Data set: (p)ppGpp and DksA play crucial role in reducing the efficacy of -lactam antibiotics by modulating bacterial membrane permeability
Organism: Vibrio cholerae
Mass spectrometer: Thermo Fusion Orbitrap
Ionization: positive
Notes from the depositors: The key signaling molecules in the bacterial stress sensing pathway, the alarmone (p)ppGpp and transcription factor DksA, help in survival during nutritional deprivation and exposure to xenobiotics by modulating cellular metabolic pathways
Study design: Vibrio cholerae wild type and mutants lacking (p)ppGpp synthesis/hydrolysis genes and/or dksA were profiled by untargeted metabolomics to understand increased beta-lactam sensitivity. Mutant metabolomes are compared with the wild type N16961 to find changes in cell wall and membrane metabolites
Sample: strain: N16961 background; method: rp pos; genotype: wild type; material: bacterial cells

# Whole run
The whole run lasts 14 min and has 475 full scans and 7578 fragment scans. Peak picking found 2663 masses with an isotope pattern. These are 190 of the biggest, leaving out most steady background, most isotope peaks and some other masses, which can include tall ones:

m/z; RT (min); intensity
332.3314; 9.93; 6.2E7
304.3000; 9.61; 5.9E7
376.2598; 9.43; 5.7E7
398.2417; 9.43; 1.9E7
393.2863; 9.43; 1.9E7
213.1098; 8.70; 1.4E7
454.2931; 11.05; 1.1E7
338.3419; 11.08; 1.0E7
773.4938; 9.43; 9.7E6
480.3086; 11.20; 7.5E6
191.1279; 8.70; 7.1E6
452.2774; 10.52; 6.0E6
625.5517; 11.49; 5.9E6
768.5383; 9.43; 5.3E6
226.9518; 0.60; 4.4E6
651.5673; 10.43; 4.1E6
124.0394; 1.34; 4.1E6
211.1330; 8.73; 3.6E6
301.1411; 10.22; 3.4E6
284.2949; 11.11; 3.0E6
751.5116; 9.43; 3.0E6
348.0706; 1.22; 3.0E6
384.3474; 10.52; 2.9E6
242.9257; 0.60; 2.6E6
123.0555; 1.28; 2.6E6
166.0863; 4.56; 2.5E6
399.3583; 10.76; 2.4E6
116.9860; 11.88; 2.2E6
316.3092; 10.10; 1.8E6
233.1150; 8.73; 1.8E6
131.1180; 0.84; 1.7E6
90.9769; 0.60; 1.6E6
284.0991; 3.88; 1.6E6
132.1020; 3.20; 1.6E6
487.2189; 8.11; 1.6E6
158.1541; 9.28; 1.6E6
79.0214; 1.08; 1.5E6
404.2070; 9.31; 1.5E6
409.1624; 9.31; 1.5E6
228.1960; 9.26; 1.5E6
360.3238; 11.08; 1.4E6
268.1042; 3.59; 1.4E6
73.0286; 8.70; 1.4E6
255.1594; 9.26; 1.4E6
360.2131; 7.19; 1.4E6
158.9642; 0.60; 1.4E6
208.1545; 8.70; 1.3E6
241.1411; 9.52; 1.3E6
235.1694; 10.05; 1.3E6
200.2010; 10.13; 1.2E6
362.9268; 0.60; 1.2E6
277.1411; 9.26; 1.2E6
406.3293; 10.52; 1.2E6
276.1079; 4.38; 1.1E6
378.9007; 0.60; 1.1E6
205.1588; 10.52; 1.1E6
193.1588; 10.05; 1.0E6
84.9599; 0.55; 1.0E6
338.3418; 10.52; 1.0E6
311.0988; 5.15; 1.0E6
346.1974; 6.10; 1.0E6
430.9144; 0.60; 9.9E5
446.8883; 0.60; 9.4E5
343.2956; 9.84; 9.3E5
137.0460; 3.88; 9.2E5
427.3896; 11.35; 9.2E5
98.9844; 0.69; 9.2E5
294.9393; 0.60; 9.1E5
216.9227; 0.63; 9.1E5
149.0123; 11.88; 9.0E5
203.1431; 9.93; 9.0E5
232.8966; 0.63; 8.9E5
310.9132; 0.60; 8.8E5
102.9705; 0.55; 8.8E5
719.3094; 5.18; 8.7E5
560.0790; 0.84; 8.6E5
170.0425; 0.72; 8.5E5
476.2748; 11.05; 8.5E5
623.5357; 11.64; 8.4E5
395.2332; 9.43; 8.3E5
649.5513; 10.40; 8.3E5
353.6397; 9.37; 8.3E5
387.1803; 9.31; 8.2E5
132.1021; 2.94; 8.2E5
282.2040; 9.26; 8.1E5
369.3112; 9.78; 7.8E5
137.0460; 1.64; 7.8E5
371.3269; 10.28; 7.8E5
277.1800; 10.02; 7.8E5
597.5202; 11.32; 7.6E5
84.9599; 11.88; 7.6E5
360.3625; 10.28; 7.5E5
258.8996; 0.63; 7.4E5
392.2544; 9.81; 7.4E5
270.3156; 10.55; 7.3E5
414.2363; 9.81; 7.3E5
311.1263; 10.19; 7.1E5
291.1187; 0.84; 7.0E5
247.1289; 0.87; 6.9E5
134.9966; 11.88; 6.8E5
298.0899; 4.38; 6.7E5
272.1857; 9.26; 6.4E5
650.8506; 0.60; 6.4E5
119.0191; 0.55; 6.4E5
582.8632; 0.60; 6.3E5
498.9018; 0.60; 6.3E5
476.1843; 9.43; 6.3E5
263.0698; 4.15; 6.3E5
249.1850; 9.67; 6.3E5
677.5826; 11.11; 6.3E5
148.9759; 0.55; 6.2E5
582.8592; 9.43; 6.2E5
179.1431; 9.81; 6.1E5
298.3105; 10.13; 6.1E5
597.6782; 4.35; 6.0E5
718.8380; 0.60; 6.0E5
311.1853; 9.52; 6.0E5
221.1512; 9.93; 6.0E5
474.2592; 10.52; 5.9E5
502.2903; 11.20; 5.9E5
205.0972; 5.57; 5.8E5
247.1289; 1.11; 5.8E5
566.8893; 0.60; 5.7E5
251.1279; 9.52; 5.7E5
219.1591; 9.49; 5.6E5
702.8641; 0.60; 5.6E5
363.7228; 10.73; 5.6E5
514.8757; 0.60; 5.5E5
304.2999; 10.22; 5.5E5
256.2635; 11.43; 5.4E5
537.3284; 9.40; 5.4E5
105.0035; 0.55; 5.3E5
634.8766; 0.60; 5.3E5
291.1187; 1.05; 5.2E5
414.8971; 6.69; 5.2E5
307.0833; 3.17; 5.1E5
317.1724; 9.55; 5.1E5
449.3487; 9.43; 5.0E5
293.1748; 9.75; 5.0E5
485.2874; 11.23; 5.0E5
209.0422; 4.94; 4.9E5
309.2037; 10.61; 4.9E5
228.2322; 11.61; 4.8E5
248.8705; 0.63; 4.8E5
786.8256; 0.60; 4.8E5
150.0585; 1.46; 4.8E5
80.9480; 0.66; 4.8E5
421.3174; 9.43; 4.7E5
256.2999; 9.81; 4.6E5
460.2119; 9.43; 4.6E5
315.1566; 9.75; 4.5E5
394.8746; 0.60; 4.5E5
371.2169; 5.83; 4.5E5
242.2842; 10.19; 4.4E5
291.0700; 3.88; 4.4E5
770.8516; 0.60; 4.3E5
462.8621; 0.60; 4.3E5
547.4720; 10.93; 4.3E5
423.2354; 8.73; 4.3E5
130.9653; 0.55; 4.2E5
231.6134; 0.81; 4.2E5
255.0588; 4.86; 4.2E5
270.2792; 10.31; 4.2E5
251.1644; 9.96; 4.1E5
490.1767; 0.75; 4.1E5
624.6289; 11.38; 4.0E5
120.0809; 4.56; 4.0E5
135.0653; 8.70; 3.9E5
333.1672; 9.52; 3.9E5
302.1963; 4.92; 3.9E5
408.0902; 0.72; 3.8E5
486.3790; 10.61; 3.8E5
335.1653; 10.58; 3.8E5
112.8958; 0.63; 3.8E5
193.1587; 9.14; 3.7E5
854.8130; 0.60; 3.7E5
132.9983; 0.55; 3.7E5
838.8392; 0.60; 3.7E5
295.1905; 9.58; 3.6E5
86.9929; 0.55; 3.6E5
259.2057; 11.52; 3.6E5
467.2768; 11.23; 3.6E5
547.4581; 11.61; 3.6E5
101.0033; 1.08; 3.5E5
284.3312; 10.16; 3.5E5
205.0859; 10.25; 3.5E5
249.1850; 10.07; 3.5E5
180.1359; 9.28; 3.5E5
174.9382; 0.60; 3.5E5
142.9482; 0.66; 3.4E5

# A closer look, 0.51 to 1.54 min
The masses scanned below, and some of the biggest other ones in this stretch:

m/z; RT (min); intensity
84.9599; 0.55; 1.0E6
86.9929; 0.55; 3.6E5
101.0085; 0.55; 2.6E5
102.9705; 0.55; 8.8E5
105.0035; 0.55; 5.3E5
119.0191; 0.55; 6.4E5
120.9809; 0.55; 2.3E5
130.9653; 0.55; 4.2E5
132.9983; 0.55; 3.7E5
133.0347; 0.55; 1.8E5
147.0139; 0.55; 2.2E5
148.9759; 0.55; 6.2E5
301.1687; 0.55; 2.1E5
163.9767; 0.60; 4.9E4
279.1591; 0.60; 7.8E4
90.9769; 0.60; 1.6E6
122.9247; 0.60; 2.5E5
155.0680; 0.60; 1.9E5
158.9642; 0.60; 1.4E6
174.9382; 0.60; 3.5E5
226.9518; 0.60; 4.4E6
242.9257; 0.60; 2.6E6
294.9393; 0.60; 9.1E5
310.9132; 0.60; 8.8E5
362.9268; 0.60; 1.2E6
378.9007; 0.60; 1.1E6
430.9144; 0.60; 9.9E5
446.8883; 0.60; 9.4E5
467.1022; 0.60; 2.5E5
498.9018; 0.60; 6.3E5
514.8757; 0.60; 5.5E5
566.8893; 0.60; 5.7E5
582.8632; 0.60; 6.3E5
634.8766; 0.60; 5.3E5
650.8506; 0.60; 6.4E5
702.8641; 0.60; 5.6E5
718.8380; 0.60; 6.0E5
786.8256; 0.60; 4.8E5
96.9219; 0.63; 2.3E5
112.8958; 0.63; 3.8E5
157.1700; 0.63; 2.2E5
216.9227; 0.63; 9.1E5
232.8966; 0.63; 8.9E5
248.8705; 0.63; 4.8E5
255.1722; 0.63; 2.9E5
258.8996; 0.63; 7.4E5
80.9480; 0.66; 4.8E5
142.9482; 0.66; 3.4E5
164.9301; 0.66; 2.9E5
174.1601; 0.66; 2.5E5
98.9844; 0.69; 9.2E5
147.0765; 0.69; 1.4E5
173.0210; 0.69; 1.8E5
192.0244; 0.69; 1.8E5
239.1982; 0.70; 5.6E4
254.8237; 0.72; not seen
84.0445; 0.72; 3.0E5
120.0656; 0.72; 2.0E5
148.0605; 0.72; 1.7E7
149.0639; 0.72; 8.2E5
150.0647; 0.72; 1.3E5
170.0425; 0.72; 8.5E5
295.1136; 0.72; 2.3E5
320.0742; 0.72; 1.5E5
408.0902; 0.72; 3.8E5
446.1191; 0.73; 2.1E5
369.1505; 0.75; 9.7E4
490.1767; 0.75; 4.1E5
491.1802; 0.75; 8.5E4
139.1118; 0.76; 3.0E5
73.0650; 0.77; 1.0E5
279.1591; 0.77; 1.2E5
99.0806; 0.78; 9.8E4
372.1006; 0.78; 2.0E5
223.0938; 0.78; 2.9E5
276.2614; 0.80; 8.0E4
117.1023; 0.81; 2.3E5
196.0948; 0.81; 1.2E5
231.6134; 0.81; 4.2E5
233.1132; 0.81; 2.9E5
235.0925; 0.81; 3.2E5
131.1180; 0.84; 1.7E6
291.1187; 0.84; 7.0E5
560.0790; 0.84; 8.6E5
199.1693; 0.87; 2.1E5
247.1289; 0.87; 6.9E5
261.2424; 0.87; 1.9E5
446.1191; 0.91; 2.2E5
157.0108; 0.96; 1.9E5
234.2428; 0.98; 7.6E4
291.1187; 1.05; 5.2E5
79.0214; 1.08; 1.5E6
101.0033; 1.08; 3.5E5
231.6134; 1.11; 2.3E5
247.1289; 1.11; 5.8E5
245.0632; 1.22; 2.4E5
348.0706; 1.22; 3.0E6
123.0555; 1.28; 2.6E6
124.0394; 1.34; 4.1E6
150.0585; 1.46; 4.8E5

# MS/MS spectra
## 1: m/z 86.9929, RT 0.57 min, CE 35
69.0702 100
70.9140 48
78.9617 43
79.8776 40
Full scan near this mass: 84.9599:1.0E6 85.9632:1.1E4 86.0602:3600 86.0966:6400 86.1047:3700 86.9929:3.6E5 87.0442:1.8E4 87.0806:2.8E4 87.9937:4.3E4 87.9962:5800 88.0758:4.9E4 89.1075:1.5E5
Reads as inorganic or metal-containing ion.

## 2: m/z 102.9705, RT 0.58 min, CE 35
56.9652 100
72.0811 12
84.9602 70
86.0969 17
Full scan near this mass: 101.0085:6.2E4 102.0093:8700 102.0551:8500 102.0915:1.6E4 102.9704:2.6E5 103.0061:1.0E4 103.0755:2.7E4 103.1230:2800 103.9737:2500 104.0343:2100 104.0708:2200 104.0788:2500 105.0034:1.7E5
Reads as inorganic or metal-containing ion.

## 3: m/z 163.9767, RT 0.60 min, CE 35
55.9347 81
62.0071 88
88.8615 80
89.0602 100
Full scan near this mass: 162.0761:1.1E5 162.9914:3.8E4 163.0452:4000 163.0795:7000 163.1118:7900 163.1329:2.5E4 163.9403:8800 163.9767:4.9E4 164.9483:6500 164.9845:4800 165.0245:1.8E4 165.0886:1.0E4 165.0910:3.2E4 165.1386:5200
Reads as inorganic or metal-containing ion. A better scan would help confirm this.

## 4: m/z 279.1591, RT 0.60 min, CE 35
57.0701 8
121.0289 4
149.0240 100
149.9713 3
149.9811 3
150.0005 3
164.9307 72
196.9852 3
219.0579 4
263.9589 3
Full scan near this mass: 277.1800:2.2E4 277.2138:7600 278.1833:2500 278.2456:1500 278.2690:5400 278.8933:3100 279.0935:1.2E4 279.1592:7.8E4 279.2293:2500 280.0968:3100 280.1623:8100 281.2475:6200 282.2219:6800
Tentatively Dibutyl phthalate, CCCCOC(=O)c1ccccc1C(=O)OCCCC or a related isomer (C16H22O4, [M+H]+). Likely class: Benzene and substituted derivatives.
Peak assignments: 149.0240: C8H5O3+; 57.0701: C4H9+
Ranked candidates for C16H22O4 [M+H]+: Dibutyl phthalate, CCCCOC(=O)c1ccccc1C(=O)OCCCC (0.49); Diisobutyl phthalate, CC(C)COC(=O)c1ccccc1C(=O)OCC(C)C (0.09); 2-Methyl butyl propyl phthalate, CCCOC(=O)c1ccccc1C(=O)OCC(C)CC (0.04); Octyl hydrogen phthalate, CCCCCCCCOC(=O)c1ccccc1C(=O)O (0.03); something else (0.35)

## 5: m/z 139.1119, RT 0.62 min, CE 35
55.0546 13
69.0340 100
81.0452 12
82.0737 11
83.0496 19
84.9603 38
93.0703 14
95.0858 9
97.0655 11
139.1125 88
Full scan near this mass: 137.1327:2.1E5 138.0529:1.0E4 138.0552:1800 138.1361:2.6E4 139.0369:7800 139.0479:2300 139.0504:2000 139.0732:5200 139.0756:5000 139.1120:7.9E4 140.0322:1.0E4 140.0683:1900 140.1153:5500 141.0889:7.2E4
Tentatively Isophorone, CC1=CC(=O)CC(C)(C)C1 or a related isomer (C9H14O, [M+H]+).
Peak assignments: 139.1125: C9H15O+ precursor; 97.0655: C6H9O+ loss of C3H6; 95.0858: C7H11+ loss of C2H4O; 93.0703: C7H9+ loss of C2H6O; 83.0496: C5H7O+ loss of C4H8; 69.0340: C4H5O+ loss of C5H10; 55.0546: C4H7+ loss of C5H8O
Ranked candidates for C9H14O [M+H]+: Isophorone, CC1=CC(=O)CC(C)(C)C1 (0.33); 3,4,5-trimethylcyclohex-2-en-1-one, CC1=CC(=O)CC(C)C1C (0.10); 4-ethyl-3-methylcyclohex-2-en-1-one, CCC1CCC(=O)C=C1C (0.08); something else (0.49)

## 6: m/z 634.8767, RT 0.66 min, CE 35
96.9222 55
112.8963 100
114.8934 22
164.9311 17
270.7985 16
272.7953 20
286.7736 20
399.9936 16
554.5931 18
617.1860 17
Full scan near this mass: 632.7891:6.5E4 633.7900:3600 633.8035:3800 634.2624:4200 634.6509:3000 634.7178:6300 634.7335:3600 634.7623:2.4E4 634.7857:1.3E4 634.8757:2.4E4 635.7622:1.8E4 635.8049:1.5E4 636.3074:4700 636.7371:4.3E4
Reads as salt cluster ion. The spectrum may be mixed.

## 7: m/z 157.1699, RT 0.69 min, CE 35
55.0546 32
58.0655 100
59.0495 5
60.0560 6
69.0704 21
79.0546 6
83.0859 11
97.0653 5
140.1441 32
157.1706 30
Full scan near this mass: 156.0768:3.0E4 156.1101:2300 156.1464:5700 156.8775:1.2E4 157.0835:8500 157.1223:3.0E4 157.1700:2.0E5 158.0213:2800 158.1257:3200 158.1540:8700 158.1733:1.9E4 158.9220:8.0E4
Tentatively 4-Amino-2,2,6,6-tetramethylpyridine, CC1(C)CC(N)CC(C)(C)N1 (C9H20N2, [M+H]+). Likely class: Piperidines.
Peak assignments: 157.1706: C9H21N2+ precursor; 140.1441: C9H18N+ loss of NH3; 83.0859: C6H11+ loss of C3H10N2; 79.0546: C6H7+; 69.0704: C5H9+ loss of C4H12N2; 58.0655: C3H8N+ loss of C6H13N; 55.0546: C4H7+
Ranked candidates for C9H20N2 [M+H]+: 4-Amino-2,2,6,6-tetramethylpyridine, CC1(C)CC(N)CC(C)(C)N1 (0.62); something else (0.38)

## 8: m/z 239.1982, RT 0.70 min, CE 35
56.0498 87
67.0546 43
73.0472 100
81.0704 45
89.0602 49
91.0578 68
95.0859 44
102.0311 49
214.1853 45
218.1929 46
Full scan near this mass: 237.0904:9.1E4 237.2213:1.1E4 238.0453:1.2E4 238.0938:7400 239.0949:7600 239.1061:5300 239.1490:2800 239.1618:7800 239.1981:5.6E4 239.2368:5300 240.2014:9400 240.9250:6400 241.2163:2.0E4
Reads as siloxane background ion. A better scan would help confirm this.

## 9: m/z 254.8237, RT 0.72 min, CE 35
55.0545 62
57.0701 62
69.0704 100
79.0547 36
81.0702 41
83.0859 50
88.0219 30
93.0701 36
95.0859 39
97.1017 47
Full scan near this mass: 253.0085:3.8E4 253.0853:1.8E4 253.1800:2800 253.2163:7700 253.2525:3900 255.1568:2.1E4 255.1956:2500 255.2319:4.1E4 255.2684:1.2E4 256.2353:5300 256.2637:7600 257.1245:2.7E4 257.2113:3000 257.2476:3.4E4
Probably not a sample metabolite as such: salt cluster ion, Cl4Na5+. A better scan would help confirm this.

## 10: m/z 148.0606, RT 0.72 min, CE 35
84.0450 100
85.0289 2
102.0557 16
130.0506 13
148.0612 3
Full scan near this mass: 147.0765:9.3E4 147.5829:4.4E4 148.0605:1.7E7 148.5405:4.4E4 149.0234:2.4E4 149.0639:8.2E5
Best structure, with high confidence: glutamic acid, NC(CCC(=O)O)C(=O)O (C5H9NO4, [M+H]+). Likely class: Carboxylic acids and derivatives.
Peak assignments: 148.0612: C5H10NO4+ precursor; 130.0506: C5H8NO3+ loss of H2O; 102.0557: C4H8NO2+ loss of CH2O2; 84.0450: C4H6NO+ loss of CH2O2 + H2O
Ranked candidates for C5H9NO4 [M+H]+: glutamic acid, NC(CCC(=O)O)C(=O)O (0.94); something else (0.06)

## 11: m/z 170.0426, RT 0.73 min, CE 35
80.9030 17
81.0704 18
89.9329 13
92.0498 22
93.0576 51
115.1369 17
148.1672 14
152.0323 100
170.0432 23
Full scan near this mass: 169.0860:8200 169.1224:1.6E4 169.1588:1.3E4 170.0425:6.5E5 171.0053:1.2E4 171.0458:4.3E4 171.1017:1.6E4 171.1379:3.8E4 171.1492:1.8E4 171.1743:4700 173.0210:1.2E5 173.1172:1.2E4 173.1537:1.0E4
Elutes with scan 10, and the two masses fit one molecule, C5H9NO4, as [M+H]+ there and [M+Na]+ here. So this ion is probably C5H9NNaO4+.

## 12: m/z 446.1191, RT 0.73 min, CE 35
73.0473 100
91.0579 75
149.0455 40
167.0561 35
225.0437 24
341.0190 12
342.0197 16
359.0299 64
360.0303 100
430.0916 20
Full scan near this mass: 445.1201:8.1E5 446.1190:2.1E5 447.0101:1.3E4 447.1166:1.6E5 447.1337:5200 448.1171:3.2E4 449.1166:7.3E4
Reads as siloxane background ion.

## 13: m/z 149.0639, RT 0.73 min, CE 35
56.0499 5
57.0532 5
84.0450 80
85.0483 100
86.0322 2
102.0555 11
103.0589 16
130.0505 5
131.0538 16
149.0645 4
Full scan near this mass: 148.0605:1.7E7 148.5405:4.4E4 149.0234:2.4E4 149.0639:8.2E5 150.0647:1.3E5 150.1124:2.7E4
Ion formula C5H10NO4+; adduct and structure open. The selected precursor is its M+1 isotope peak.

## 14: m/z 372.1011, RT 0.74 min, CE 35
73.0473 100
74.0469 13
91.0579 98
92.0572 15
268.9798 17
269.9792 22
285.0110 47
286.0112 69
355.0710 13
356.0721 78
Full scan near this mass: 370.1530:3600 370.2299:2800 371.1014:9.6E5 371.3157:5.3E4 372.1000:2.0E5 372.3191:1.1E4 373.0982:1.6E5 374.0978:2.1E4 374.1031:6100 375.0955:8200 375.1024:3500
Reads as metal adduct ion. A better scan would help confirm this.

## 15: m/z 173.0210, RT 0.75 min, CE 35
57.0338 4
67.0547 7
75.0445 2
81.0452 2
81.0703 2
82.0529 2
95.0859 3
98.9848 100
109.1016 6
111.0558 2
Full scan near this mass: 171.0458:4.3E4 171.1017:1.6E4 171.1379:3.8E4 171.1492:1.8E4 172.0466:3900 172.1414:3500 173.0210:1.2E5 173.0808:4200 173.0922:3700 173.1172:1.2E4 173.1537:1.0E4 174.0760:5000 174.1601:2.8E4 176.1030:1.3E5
Tentative composition C3H10O6P+. May be an in-source fragment.
Peak assignments: 98.9848: H4O4P+ loss of C3H6O2; 57.0338: C3H5O+

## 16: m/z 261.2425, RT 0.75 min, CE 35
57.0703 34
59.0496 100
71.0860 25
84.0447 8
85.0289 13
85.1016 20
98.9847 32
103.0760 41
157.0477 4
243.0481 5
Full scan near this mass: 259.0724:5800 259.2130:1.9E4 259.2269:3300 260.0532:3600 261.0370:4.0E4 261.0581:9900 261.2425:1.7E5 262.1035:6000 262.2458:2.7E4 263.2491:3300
Tentatively 1-[2-(2-methoxyethoxy)ethoxy]decane, CCCCCCCCCCOCCOCCOC or a related isomer (C15H32O3, [M+H]+). Likely class: Organooxygen compounds.
Peak assignments: 103.0760: C5H11O2+; 85.1016: C6H13+; 71.0860: C5H11+; 59.0496: C3H7O+; 57.0703: C4H9+

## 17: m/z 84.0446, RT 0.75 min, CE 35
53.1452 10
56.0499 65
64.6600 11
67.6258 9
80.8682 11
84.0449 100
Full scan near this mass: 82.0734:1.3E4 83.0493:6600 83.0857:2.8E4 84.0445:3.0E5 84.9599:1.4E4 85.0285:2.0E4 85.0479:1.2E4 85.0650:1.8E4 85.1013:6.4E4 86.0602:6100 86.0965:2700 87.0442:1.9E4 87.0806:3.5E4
Appears at about the same time as scan 10, whose fragments include this mass, so it may be a piece formed before the scan. Without that clue: Ion formula C4H6NO+; adduct and structure open. May be an in-source fragment.
Peak assignments: 84.0449: C4H6NO+ precursor; 56.0499: C3H6N+ loss of CO

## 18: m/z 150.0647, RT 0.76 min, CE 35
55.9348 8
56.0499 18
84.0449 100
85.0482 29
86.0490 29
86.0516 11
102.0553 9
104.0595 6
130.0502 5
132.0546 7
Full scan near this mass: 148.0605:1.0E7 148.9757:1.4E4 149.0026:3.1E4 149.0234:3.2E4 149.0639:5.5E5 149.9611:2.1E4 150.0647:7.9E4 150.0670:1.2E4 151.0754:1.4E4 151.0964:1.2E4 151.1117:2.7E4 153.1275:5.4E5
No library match. No formula scored well. Precursor loses CH2O2 + H2O to 86.0490. By mass alone: 102.0553 C4H8NO2+, 84.0449 C4H6NO+, 56.0499 C3H6N+.

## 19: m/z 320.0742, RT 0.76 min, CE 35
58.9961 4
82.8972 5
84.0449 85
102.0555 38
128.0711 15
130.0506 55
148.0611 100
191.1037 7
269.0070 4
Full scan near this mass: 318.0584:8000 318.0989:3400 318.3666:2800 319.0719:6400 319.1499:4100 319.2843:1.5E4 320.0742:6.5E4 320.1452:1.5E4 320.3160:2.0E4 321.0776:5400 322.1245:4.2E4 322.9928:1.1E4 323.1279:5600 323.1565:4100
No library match. Tentative formulas, best first: C8H19NO10P+, score 0.48. By mass alone: 148.0611 C5H10NO4+, 130.0506 C5H8NO3+, 128.0711 C6H10NO2+, 102.0555 C4H8NO2+, 84.0449 C4H6NO+.

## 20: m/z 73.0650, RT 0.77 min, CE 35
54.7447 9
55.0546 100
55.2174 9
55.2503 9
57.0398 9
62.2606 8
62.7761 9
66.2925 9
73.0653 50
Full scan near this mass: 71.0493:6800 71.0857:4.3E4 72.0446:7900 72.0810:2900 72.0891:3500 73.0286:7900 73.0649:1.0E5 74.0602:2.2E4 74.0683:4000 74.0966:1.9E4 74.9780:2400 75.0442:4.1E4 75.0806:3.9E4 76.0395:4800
Ion formula C4H9O+; adduct and structure open.
Peak assignments: 73.0653: C4H9O+ precursor; 55.0546: C4H7+ loss of H2O
Ranked candidates for C4H8O [M+H]+: 2-methylpropanal, CC(C)C=O (0.14); Butanone, CCC(C)=O (0.08); Butanal, CCCC=O (0.04); something else (0.74)

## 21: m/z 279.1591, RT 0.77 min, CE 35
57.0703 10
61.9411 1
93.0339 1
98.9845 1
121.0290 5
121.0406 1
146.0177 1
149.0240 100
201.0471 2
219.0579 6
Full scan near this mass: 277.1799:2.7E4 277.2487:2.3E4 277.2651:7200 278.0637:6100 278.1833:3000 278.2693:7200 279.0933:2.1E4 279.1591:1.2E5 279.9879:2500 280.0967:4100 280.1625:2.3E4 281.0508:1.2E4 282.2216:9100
Likely Dibutyl phthalate, CCCCOC(=O)c1ccccc1C(=O)OCCCC or a close isomer (C16H22O4, [M+H]+). Likely class: Benzene and substituted derivatives.
Peak assignments: 149.0240: C8H5O3+; 121.0290: C7H5O2+; 57.0703: C4H9+

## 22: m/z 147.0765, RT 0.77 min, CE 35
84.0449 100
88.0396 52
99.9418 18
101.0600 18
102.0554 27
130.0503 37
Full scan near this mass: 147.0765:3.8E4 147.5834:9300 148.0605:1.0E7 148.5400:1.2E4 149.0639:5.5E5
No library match. No formula scored well. Precursor loses NH3 to 130.0503, CH3NO to 102.0554. By mass alone: 130.0503 C5H8NO3+, 102.0554 C4H8NO2+, 101.0600 C5H9O2+, 88.0396 C3H6NO2+, 84.0449 C4H6NO+.

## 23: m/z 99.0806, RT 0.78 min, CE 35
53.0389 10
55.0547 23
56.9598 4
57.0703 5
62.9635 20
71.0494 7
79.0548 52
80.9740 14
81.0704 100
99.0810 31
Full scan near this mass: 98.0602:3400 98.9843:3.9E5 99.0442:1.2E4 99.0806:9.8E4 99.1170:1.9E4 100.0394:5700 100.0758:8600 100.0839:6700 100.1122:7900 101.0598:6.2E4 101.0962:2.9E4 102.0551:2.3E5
C6H11O+; most likely C6H10O as [M+H]+. No structure assigned. The spectrum may be mixed.
Peak assignments: 99.0810: C6H11O+ precursor; 81.0704: C6H9+ loss of H2O; 71.0494: C4H7O+ loss of C2H4; 57.0703: C4H9+ loss of C2H2O; 55.0547: C4H7+ loss of C2H4O; 53.0389: C4H5+ loss of C2H6O
Ranked candidates for C6H10O [M+H]+: Cyclohexanone, O=C1CCCCC1 (0.21); 3-methylcyclopentanone, CC1CCC(=O)C1 (0.08); 4-hexen-3-one, CC=CC(=O)CC (0.07); something else (0.64)

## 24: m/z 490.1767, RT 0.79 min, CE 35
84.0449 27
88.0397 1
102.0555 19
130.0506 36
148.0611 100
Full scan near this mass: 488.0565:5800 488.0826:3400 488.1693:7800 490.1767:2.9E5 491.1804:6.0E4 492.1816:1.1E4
Probably not a sample metabolite as such: magnesium adduct ion, MgC17H30N4O11+.

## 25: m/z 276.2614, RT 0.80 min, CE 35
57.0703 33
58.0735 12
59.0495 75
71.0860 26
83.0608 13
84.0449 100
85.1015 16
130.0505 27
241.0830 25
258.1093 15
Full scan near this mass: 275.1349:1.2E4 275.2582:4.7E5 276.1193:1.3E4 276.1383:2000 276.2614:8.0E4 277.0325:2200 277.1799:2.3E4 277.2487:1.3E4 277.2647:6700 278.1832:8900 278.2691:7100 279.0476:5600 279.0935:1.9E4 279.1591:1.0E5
Ion formula C16H35O3+; adduct and structure open. The selected precursor is its M+1 isotope peak.

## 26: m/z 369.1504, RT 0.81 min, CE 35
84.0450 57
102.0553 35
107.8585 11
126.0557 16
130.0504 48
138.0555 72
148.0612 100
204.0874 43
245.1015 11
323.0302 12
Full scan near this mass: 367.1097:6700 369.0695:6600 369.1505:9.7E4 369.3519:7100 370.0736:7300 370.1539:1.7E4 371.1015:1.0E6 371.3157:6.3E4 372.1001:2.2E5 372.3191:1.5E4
Tentative composition C13H25N2O10+.
Peak assignments: 204.0874: C8H14NO5+; 148.0612: C5H10NO4+; 138.0555: C7H8NO2+; 130.0504: C5H8NO3+; 126.0557: C6H8NO2+; 102.0553: C4H8NO2+; 84.0450: C4H6NO+

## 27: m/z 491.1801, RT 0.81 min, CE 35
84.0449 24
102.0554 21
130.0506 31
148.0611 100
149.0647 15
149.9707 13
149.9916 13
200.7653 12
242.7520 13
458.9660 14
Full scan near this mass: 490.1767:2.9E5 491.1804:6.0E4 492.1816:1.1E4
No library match. No formula scored well. By mass alone: 148.0611 C5H10NO4+, 130.0506 C5H8NO3+, 102.0554 C4H8NO2+, 84.0449 C4H6NO+.

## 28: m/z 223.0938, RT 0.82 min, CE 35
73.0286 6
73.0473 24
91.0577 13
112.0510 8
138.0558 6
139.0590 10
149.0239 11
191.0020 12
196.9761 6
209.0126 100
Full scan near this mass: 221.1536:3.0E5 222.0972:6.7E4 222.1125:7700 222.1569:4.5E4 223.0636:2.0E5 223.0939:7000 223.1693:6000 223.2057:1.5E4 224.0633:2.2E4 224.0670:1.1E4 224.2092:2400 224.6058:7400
Ion formula C8H11N6O2+; adduct and structure open. A better scan would help confirm this. Much of the strong signal is not assigned to this ion. The spectrum may be mixed.

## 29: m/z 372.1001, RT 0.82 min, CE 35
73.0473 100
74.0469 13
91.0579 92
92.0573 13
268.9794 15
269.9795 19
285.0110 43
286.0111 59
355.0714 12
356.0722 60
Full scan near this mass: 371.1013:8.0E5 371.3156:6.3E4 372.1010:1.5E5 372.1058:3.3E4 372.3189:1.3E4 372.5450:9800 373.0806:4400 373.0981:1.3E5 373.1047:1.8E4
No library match. No formula scored well.

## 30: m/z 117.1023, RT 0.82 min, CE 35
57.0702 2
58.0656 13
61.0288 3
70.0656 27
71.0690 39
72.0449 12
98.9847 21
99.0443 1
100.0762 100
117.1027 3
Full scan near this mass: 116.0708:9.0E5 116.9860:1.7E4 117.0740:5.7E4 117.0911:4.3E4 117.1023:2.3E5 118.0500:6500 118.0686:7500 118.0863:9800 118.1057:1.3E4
Tentatively N-monoacetylalkane-alpha,omega-diamine, CC(=O)NCCCN (C5H12N2O, [M+H]+). Likely class: Carboxylic acids and derivatives.
Peak assignments: 117.1027: C5H13N2O+ precursor; 100.0762: C5H10NO+ loss of NH3; 72.0449: C3H6NO+ loss of C2H7N; 70.0656: C4H8N+ loss of CH5NO; 58.0656: C3H8N+ loss of C2H5NO
Ranked candidates for C5H12N2O [M+H]+: N-monoacetylalkane-alpha,omega-diamine, CC(=O)NCCCN (0.68); something else (0.32)

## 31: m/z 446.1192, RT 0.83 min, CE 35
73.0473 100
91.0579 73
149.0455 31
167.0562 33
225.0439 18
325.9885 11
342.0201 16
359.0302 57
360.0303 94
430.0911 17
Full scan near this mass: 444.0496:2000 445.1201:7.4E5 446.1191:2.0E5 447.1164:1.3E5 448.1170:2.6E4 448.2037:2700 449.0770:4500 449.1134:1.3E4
Reads as siloxane background ion.

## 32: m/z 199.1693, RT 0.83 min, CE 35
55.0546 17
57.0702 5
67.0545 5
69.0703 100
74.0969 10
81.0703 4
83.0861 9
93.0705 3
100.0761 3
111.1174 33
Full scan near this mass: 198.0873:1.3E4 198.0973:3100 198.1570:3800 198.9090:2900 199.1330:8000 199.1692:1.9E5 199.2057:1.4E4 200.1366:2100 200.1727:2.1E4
C12H23O2+; most likely C12H22O2 as [M+H]+. No structure assigned.
Peak assignments: 111.1174: C8H15+ loss of C4H8O2; 83.0861: C6H11+; 81.0703: C6H9+; 69.0703: C5H9+; 67.0545: C5H7+; 57.0702: C4H9+; 55.0546: C4H7+

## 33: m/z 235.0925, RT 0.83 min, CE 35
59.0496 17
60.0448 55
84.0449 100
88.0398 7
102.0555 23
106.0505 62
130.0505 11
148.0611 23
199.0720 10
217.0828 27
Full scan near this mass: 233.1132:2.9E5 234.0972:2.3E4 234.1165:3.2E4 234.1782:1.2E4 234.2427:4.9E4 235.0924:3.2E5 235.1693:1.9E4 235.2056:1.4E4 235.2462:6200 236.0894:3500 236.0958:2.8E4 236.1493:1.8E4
Tentatively H-glu-ser-oh, NC(CCC(=O)O)C(=O)NC(CO)C(=O)O or a related isomer (C8H14N2O6, [M+H]+). Likely class: Carboxylic acids and derivatives.
Peak assignments: 217.0828: C8H13N2O5+ loss of H2O; 199.0720: C8H11N2O4+ loss of 2 H2O; 148.0611: C5H10NO4+ loss of C3H5NO2; 130.0505: C5H8NO3+; 106.0505: C3H8NO3+; 102.0555: C4H8NO2+; 88.0398: C3H6NO2+; 84.0449: C4H6NO+; 60.0448: C2H6NO+; 59.0496: C3H7O+

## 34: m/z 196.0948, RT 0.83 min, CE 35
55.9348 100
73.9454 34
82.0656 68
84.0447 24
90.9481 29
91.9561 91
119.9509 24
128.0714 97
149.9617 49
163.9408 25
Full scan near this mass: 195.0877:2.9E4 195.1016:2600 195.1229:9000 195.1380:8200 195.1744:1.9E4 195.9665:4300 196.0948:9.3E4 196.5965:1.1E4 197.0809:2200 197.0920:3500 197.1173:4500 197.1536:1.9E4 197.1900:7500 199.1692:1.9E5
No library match. No formula scored well. By mass alone: 128.0714 C6H10NO2+, 84.0447 C4H6NO+, 82.0656 C5H8N+.

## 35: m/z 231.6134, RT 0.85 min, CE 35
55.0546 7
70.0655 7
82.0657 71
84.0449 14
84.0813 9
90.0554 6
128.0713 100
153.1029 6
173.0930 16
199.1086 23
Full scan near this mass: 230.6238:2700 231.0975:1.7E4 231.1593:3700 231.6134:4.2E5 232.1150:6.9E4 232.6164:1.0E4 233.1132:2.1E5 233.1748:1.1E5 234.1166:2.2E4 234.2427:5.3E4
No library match. No formula scored well.

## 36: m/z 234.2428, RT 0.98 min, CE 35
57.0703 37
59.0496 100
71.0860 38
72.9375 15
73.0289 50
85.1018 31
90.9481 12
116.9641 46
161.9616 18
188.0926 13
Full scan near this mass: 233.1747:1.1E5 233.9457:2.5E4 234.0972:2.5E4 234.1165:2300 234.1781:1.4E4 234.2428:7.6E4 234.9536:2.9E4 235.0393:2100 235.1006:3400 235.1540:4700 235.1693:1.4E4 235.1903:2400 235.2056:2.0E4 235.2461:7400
C13H32NO2+; most likely C13H28O2 as [M+NH4]+. No structure assigned. Likely class: Organooxygen compounds. A better scan would help confirm this. The spectrum may be mixed.
Peak assignments: 85.1018: C6H13+; 71.0860: C5H11+; 59.0496: C3H7O+; 57.0703: C4H9+

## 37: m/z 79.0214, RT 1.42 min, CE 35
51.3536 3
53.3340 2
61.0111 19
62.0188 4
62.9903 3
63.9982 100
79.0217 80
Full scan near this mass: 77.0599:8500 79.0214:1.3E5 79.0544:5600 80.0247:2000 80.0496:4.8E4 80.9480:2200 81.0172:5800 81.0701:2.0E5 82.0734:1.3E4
Best structure, with high confidence: Dimethyl sulfoxide, C[S+](C)[O-] (C2H6OS, [M+H]+).
Peak assignments: 79.0217: C2H7OS+ precursor; 61.0111: C2H5S+ loss of H2O
Ranked candidates for C2H6OS [M+H]+: Dimethyl sulfoxide, C[S+](C)[O-] (0.90); something else (0.10)

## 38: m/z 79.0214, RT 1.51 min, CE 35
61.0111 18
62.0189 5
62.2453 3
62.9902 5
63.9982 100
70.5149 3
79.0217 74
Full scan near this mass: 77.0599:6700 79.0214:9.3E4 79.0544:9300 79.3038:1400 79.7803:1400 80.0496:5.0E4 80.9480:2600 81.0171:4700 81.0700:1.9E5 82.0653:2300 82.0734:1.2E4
Best structure, with high confidence: Dimethyl sulfoxide, C[S+](C)[O-] (C2H6OS, [M+H]+).
Peak assignments: 79.0217: C2H7OS+ precursor; 62.9902: CH3OS+ loss of CH4; 61.0111: C2H5S+ loss of H2O
Ranked candidates for C2H6OS [M+H]+: Dimethyl sulfoxide, C[S+](C)[O-] (0.90); something else (0.10)

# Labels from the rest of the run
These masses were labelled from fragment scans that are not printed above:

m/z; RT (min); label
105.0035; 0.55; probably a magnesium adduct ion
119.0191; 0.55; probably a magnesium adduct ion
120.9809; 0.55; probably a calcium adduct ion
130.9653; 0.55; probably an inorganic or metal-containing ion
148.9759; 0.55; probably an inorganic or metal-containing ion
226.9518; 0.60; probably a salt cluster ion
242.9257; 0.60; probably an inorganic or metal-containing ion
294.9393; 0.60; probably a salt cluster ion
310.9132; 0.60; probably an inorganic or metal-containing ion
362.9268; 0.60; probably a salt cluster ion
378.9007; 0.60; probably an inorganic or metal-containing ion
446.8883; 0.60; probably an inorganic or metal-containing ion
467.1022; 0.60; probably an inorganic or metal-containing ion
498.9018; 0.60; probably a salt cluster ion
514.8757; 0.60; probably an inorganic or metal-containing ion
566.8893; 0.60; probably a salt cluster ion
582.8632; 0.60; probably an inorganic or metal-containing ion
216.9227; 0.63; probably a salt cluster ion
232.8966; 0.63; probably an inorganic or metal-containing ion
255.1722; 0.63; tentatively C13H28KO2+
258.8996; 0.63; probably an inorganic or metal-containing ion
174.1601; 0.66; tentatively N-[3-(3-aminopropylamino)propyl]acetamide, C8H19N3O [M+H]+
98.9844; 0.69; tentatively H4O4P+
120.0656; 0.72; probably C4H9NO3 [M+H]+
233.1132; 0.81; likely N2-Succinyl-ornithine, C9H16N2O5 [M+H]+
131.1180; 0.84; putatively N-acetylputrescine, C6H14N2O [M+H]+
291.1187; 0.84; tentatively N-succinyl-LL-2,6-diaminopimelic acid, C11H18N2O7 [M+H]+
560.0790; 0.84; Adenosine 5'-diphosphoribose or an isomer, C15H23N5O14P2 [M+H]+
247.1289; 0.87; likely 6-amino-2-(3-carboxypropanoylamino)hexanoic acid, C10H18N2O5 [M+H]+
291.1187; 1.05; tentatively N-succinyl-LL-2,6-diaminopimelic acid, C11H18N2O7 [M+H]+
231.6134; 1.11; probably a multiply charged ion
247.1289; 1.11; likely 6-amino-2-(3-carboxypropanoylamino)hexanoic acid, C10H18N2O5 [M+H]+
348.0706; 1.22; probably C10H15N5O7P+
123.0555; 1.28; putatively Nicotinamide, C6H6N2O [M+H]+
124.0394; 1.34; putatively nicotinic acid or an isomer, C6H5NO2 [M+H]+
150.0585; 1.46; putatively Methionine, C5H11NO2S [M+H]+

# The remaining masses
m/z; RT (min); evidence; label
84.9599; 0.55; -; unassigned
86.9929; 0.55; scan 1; probably an inorganic or metal-containing ion
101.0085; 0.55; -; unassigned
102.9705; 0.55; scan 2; probably an inorganic or metal-containing ion
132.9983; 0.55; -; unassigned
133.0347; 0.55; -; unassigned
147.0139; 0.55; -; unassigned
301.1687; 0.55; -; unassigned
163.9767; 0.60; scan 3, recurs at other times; probably an inorganic or metal-containing ion (perhaps background, or a peak's tail)
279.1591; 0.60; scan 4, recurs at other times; tentatively Dibutyl phthalate or an isomer, C16H22O4 [M+H]+, usually a lab contaminant (perhaps background, or a peak's tail)
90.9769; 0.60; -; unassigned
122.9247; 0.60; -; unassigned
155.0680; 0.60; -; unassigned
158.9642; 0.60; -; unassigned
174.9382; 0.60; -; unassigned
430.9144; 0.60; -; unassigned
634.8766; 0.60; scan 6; probably a salt cluster ion
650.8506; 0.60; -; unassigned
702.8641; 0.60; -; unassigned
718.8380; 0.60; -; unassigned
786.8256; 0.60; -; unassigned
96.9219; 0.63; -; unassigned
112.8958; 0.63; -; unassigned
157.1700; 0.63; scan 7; tentatively 4-Amino-2,2,6,6-tetramethylpyridine, C9H20N2 [M+H]+, usually a lab contaminant
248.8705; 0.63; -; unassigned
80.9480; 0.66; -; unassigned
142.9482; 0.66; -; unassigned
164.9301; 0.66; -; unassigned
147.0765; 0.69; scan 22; unassigned
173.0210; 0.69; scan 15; tentatively C3H10O6P+
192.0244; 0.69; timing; probably [M+2Na-H]+ of the molecule that gives 148.0605 (glutamic acid)
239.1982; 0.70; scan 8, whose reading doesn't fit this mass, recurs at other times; unassigned (perhaps background, or a peak's tail)
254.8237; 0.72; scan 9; probably a salt cluster ion (not in the survey scan, so doubtful)
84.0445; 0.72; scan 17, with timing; C4H6NO+, probably an in-source fragment of the molecule that gives 148.0605 (glutamic acid)
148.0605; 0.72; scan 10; glutamic acid, C5H9NO4 [M+H]+
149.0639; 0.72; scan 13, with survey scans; probably an isotope peak of 148.0605
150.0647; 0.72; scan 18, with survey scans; probably an isotope peak of 148.0605
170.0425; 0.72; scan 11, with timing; probably [M+Na]+ of the molecule that gives 148.0605 (glutamic acid)
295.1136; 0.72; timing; probably [2M+H]+ of the molecule that gives 148.0605 (glutamic acid)
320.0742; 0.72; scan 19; unassigned
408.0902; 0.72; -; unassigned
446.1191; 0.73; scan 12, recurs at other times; probably a siloxane background ion (perhaps background, or a peak's tail)
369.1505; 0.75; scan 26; tentatively C13H25N2O10+
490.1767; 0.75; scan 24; probably a magnesium adduct ion
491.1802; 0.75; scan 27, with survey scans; probably an isotope peak of 490.1767
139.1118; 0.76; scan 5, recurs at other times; tentatively Isophorone or an isomer, C9H14O [M+H]+ (perhaps background, or a peak's tail)
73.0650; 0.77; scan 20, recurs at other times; C4H9O+ (perhaps background, or a peak's tail)
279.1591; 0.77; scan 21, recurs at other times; likely Dibutyl phthalate or an isomer, C16H22O4 [M+H]+, usually a lab contaminant (perhaps background, or a peak's tail)
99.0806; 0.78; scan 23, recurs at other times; probably C6H10O [M+H]+ (the spectrum may be mixed) (perhaps background, or a peak's tail)
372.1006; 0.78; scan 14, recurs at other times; probably a metal adduct ion (perhaps background, or a peak's tail)
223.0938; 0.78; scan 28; probably C8H11N6O2+ (the spectrum may be mixed)
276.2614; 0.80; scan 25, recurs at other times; perhaps an isotope peak of C16H35O3+ (perhaps background, or a peak's tail)
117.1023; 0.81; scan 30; tentatively N-monoacetylalkane-alpha,omega-diamine, C5H12N2O [M+H]+
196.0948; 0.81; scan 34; unassigned
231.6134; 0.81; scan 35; unassigned
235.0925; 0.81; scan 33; tentatively H-glu-ser-oh or an isomer, C8H14N2O6 [M+H]+
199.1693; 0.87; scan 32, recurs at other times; probably C12H22O2 [M+H]+ (perhaps background, or a peak's tail)
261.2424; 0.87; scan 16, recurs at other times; tentatively 1-[2-(2-methoxyethoxy)ethoxy]decane or an isomer, C15H32O3 [M+H]+, usually a lab contaminant (perhaps background, or a peak's tail)
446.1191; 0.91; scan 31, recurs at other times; probably a siloxane background ion (perhaps background, or a peak's tail)
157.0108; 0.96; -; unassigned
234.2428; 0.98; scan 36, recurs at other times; probably C13H28O2 [M+NH4]+ (the spectrum may be mixed) (perhaps background, or a peak's tail)
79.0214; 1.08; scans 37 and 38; Dimethyl sulfoxide, C2H6OS [M+H]+, usually a lab contaminant
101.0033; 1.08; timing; probably [M+Na]+ of the molecule that gives 79.0214 (Dimethyl sulfoxide), usually a lab contaminant
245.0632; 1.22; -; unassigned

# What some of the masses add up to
- At 0.72 min, 5 masses probably come from one molecule, glutamic acid (C5H9NO4): 148.0605 [M+H]+, 170.0425 [M+Na]+, 192.0244 [M+2Na-H]+, 295.1136 [2M+H]+ and 84.0445 fragment.
- At 1.08 min, 2 masses probably come from one molecule, Dimethyl sulfoxide (C2H6OS), usually a lab contaminant: 79.0214 [M+H]+ and 101.0033 [M+Na]+.